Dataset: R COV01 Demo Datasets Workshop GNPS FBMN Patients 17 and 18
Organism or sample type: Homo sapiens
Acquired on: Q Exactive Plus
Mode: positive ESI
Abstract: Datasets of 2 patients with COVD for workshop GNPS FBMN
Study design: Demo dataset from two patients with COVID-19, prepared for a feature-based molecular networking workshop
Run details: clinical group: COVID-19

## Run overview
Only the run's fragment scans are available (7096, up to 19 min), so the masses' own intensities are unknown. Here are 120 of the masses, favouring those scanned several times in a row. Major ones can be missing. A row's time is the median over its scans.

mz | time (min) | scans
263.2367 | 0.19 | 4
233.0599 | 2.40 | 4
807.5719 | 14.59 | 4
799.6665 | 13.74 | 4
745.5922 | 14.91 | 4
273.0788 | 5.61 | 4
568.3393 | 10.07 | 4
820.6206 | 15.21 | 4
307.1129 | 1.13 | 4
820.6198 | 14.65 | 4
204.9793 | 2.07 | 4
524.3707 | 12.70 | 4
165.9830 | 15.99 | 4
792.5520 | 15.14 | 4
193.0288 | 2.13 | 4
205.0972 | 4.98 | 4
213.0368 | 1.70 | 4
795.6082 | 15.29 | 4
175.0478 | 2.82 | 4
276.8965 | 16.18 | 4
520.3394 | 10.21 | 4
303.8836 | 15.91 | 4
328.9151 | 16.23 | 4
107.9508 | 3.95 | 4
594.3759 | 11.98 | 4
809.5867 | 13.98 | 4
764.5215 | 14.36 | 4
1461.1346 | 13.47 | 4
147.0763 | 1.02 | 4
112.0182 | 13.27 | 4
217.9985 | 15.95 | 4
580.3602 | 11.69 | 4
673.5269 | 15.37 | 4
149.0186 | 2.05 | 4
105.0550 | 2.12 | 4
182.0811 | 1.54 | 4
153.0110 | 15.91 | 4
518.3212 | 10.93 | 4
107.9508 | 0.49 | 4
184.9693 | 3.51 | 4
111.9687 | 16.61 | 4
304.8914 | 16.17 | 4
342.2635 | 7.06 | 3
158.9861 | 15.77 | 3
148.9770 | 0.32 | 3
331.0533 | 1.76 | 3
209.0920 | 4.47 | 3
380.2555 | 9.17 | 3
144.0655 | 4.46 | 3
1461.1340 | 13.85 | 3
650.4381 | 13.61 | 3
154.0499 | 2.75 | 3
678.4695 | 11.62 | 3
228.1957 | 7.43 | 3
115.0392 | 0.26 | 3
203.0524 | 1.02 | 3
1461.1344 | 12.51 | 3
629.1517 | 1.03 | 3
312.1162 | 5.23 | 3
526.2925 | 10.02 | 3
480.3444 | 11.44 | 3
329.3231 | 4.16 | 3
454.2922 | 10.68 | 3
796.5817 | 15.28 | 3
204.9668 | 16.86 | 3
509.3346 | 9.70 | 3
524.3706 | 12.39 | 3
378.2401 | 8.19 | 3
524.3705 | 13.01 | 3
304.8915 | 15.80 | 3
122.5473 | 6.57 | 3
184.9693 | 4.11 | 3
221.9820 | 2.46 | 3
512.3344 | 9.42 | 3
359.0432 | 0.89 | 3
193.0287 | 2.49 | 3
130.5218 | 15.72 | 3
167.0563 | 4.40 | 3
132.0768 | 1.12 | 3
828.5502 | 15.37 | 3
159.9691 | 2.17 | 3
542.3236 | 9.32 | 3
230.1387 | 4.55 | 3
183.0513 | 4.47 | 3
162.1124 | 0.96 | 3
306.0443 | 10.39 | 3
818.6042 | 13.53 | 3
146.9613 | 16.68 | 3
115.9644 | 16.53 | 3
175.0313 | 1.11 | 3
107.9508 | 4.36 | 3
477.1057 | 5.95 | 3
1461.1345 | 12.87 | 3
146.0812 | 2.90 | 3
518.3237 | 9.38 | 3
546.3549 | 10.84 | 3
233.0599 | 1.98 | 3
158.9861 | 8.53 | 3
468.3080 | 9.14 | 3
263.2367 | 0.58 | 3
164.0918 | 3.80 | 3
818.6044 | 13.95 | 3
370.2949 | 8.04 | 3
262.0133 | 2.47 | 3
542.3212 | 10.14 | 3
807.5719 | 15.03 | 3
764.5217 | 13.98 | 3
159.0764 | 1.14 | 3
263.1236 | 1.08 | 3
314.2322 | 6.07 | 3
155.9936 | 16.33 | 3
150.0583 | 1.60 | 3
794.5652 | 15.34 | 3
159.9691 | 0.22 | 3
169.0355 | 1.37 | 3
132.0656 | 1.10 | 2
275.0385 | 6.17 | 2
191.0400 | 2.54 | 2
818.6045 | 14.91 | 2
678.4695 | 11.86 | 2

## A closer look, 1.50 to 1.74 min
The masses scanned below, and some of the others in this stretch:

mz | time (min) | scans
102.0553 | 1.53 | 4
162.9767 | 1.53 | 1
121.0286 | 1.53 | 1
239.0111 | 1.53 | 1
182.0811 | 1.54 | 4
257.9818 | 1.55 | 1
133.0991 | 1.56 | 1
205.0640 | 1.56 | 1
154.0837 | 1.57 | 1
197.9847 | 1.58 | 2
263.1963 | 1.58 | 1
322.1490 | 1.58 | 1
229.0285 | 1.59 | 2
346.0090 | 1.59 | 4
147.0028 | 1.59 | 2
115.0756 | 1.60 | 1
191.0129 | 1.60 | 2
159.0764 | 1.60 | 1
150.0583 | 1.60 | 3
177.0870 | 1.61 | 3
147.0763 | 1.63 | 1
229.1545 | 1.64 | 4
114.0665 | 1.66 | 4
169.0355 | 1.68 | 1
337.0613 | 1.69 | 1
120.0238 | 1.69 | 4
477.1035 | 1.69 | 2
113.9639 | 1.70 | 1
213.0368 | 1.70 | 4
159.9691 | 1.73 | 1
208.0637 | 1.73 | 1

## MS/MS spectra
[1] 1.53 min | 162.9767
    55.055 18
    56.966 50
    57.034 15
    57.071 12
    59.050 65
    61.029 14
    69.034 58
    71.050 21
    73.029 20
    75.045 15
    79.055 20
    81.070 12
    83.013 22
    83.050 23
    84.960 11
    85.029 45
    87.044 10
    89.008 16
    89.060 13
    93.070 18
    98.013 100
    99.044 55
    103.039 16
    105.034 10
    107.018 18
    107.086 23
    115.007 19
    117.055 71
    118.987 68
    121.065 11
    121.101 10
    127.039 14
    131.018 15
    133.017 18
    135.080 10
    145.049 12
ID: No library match. Formula: undetermined. Losses from the precursor: CO2 to 118.987.

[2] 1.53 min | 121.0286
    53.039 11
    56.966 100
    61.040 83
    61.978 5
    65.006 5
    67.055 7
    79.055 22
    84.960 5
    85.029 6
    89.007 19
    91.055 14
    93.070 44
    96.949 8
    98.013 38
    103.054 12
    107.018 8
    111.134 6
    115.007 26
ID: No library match. Formula: undetermined.

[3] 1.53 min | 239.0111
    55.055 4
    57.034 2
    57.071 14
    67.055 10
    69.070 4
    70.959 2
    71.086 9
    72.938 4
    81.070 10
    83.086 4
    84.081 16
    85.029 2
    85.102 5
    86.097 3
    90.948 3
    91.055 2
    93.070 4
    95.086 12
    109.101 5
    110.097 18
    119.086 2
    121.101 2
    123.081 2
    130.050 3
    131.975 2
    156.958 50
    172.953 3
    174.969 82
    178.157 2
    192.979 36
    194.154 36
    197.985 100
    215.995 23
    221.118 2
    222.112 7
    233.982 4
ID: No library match. Formula: undetermined.

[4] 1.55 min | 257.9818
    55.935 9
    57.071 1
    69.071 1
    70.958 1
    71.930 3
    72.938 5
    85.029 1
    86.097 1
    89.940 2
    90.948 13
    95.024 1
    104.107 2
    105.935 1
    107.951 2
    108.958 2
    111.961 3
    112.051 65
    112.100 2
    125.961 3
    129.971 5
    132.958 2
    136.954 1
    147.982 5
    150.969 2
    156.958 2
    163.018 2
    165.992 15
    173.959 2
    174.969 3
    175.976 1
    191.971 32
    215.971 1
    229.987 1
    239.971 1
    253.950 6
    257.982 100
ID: Reads as inorganic or metal-containing ion. Estimated probability 0.80.

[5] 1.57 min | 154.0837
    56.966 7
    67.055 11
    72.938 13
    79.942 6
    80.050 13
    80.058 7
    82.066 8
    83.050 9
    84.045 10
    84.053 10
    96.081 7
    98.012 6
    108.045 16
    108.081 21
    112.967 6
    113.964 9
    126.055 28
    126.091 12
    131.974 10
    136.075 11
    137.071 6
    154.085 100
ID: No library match. Formula: undetermined. Losses from the precursor: H2O to 136.075. Fragments with one fitting formula: 108.045 C6H6NO+, 84.045 C4H6NO+, 82.066 C5H8N+, 80.050 C5H6N+. Possible markers: 84.045 (glutamate or glutamine fragment).

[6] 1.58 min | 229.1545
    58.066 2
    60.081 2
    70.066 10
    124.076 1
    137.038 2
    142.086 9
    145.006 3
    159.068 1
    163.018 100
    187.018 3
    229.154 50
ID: The ion is C11H21N2O3+. This scan alone may not settle the call.

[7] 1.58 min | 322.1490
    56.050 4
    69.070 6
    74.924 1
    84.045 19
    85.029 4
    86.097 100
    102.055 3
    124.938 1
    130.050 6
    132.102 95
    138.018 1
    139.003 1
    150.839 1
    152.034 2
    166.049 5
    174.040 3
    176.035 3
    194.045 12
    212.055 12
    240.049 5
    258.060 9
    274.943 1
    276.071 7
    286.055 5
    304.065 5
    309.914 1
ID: Ion C13H24NO8+, likely [M+H]+ of C13H23NO8; structure open. Estimated probability 0.77.

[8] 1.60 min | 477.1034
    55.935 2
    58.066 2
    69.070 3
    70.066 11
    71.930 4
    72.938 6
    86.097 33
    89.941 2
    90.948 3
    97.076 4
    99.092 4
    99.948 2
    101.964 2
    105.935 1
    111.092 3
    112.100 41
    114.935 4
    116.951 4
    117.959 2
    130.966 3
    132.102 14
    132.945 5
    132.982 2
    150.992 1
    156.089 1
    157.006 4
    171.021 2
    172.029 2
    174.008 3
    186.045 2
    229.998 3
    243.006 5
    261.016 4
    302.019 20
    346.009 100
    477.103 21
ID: Reads as iron adduct ion (FeC16H27N3O10+). Estimated probability 0.51.

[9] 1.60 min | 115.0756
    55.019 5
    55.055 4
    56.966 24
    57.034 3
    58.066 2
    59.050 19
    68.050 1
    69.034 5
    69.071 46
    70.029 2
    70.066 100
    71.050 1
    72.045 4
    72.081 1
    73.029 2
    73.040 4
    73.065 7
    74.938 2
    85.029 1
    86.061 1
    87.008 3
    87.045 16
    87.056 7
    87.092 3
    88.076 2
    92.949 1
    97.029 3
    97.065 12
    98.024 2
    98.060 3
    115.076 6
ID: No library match. Formula: undetermined. Losses from the precursor: H2O to 97.065, C2H4 to 87.045, CH2O2 to 69.071. Fragments with one fitting formula: 97.065 C6H9O+, 87.056 C3H7N2O+, 87.045 C4H7O2+, 70.066 C4H8N+, 69.071 C5H9+. Possible markers: 70.066 (proline immonium).

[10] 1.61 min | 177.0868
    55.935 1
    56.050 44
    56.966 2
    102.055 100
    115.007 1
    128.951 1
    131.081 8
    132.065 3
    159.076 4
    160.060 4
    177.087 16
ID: [M+H]+ of C6H12N2O4, probably Ethylenediaminediacetic acid, O=C(O)CNCCNCC(=O)O. Estimated probability 0.72. Class: Carboxylic acids and derivatives.
Chance of each structure for C6H12N2O4 [M+H]+: Ethylenediaminediacetic acid, O=C(O)CNCCNCC(=O)O 0.72; 2-[2-aminoethyl(carboxymethyl)amino]acetic acid, NCCN(CC(=O)O)CC(=O)O 0.11; none of these 0.17

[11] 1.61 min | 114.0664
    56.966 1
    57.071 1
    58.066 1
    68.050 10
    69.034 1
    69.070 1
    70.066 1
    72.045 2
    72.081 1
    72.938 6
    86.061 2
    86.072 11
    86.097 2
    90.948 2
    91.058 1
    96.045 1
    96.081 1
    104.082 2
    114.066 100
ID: Assigned ions: 86.072 C3H8N3+, 72.045 C3H6NO+, 58.066 C3H8N+. Ion formula probably C4H8N3O+.

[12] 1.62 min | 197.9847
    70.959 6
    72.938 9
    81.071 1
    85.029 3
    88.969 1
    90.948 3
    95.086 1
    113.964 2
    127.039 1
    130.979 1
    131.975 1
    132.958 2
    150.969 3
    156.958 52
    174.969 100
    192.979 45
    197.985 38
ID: Reads as inorganic or metal-containing ion. Estimated probability 0.80.

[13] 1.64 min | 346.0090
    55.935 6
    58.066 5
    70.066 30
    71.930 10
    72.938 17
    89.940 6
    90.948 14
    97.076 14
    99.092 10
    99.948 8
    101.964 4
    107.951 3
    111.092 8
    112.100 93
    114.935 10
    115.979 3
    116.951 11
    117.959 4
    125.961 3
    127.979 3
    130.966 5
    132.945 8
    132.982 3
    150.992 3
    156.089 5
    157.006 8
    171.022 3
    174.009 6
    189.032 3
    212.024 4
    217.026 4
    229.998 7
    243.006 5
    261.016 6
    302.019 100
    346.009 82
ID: Reads as iron adduct ion (FeC10H14N2O8+). Estimated probability 0.67.

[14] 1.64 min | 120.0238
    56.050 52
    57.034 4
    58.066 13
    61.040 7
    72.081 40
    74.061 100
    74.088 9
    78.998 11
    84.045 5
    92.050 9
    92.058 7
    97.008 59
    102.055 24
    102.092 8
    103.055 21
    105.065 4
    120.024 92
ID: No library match. Formula: undetermined.

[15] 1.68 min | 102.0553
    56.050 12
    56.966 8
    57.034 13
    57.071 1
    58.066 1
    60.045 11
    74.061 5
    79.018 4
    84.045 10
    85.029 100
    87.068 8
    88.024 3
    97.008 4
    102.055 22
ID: Peaks explained: 85.029 C4H5O2+, 57.034 C3H5O+. Ion C4H8NO2+, likely [M+H]+ of C4H7NO2; structure open. Estimated probability 0.75.
Chance of each structure for C4H7NO2 [M+H]+: Acetoacetamide, CC(=O)CC(N)=O 0.27; none of these 0.73

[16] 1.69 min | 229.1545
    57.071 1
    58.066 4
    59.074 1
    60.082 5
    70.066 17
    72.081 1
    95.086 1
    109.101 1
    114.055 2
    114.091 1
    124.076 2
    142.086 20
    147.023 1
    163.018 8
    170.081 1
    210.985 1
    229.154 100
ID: Ion formula probably C11H21N2O3+. Estimated probability 0.75.

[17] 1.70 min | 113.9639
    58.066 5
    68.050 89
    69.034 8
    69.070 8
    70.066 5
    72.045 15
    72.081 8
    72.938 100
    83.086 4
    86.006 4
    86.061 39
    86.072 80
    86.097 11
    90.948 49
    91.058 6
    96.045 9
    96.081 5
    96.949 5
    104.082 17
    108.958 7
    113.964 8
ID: Reads as iron adduct ion (FeC2H4NO+). Estimated probability 0.97.

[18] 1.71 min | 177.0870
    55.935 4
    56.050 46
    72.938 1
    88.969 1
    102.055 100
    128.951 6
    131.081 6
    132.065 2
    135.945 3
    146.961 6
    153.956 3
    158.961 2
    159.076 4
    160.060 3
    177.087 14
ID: [M+H]+ of C6H12N2O4, probably Ethylenediaminediacetic acid, O=C(O)CNCCNCC(=O)O. Estimated probability 0.71. Class: Carboxylic acids and derivatives.
Chance of each structure for C6H12N2O4 [M+H]+: Ethylenediaminediacetic acid, O=C(O)CNCCNCC(=O)O 0.71; 2-[2-aminoethyl(carboxymethyl)amino]acetic acid, NCCN(CC(=O)O)CC(=O)O 0.11; none of these 0.18

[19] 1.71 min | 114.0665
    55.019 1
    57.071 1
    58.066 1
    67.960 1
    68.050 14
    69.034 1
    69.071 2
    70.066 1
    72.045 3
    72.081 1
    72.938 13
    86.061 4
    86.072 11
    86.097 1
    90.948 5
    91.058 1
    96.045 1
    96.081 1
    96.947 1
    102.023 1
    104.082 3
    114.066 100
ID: Ion formula probably C4H8N3O+.

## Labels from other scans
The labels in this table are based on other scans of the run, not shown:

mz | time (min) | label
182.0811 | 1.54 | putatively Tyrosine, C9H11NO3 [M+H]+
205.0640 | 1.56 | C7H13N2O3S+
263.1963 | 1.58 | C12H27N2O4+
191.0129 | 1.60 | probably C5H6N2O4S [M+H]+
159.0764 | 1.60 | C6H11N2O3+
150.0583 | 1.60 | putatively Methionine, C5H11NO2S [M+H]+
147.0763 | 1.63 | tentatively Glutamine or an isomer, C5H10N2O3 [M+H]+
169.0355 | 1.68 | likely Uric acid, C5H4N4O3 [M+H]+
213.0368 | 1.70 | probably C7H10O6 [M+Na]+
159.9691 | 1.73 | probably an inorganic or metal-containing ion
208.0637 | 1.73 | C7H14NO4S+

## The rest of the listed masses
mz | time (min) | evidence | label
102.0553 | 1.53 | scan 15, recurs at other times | probably C4H7NO2 [M+H]+ (perhaps background, or a peak's tail)
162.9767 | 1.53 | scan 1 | not assigned
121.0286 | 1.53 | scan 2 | not assigned
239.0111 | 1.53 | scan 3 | not assigned
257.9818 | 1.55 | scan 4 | probably an inorganic or metal-containing ion
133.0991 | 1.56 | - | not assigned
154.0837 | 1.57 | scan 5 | not assigned
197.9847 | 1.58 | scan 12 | probably an inorganic or metal-containing ion
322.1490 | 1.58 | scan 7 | probably C13H23NO8 [M+H]+
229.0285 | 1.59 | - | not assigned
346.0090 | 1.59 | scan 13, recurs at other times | probably an iron adduct ion (perhaps background, or a peak's tail)
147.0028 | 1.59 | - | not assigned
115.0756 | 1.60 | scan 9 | not assigned
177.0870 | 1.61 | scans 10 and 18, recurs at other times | likely Ethylenediaminediacetic acid, C6H12N2O4 [M+H]+ (perhaps background, or a peak's tail)
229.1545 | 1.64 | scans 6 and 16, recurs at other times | probably C11H21N2O3+ (perhaps background, or a peak's tail)
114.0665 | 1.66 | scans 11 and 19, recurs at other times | tentatively C4H8N3O+ (perhaps background, or a peak's tail)
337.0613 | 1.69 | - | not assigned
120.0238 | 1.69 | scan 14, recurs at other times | not assigned (perhaps background, or a peak's tail)
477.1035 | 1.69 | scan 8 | probably an iron adduct ion
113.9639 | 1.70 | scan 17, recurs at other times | probably an iron adduct ion (perhaps background, or a peak's tail)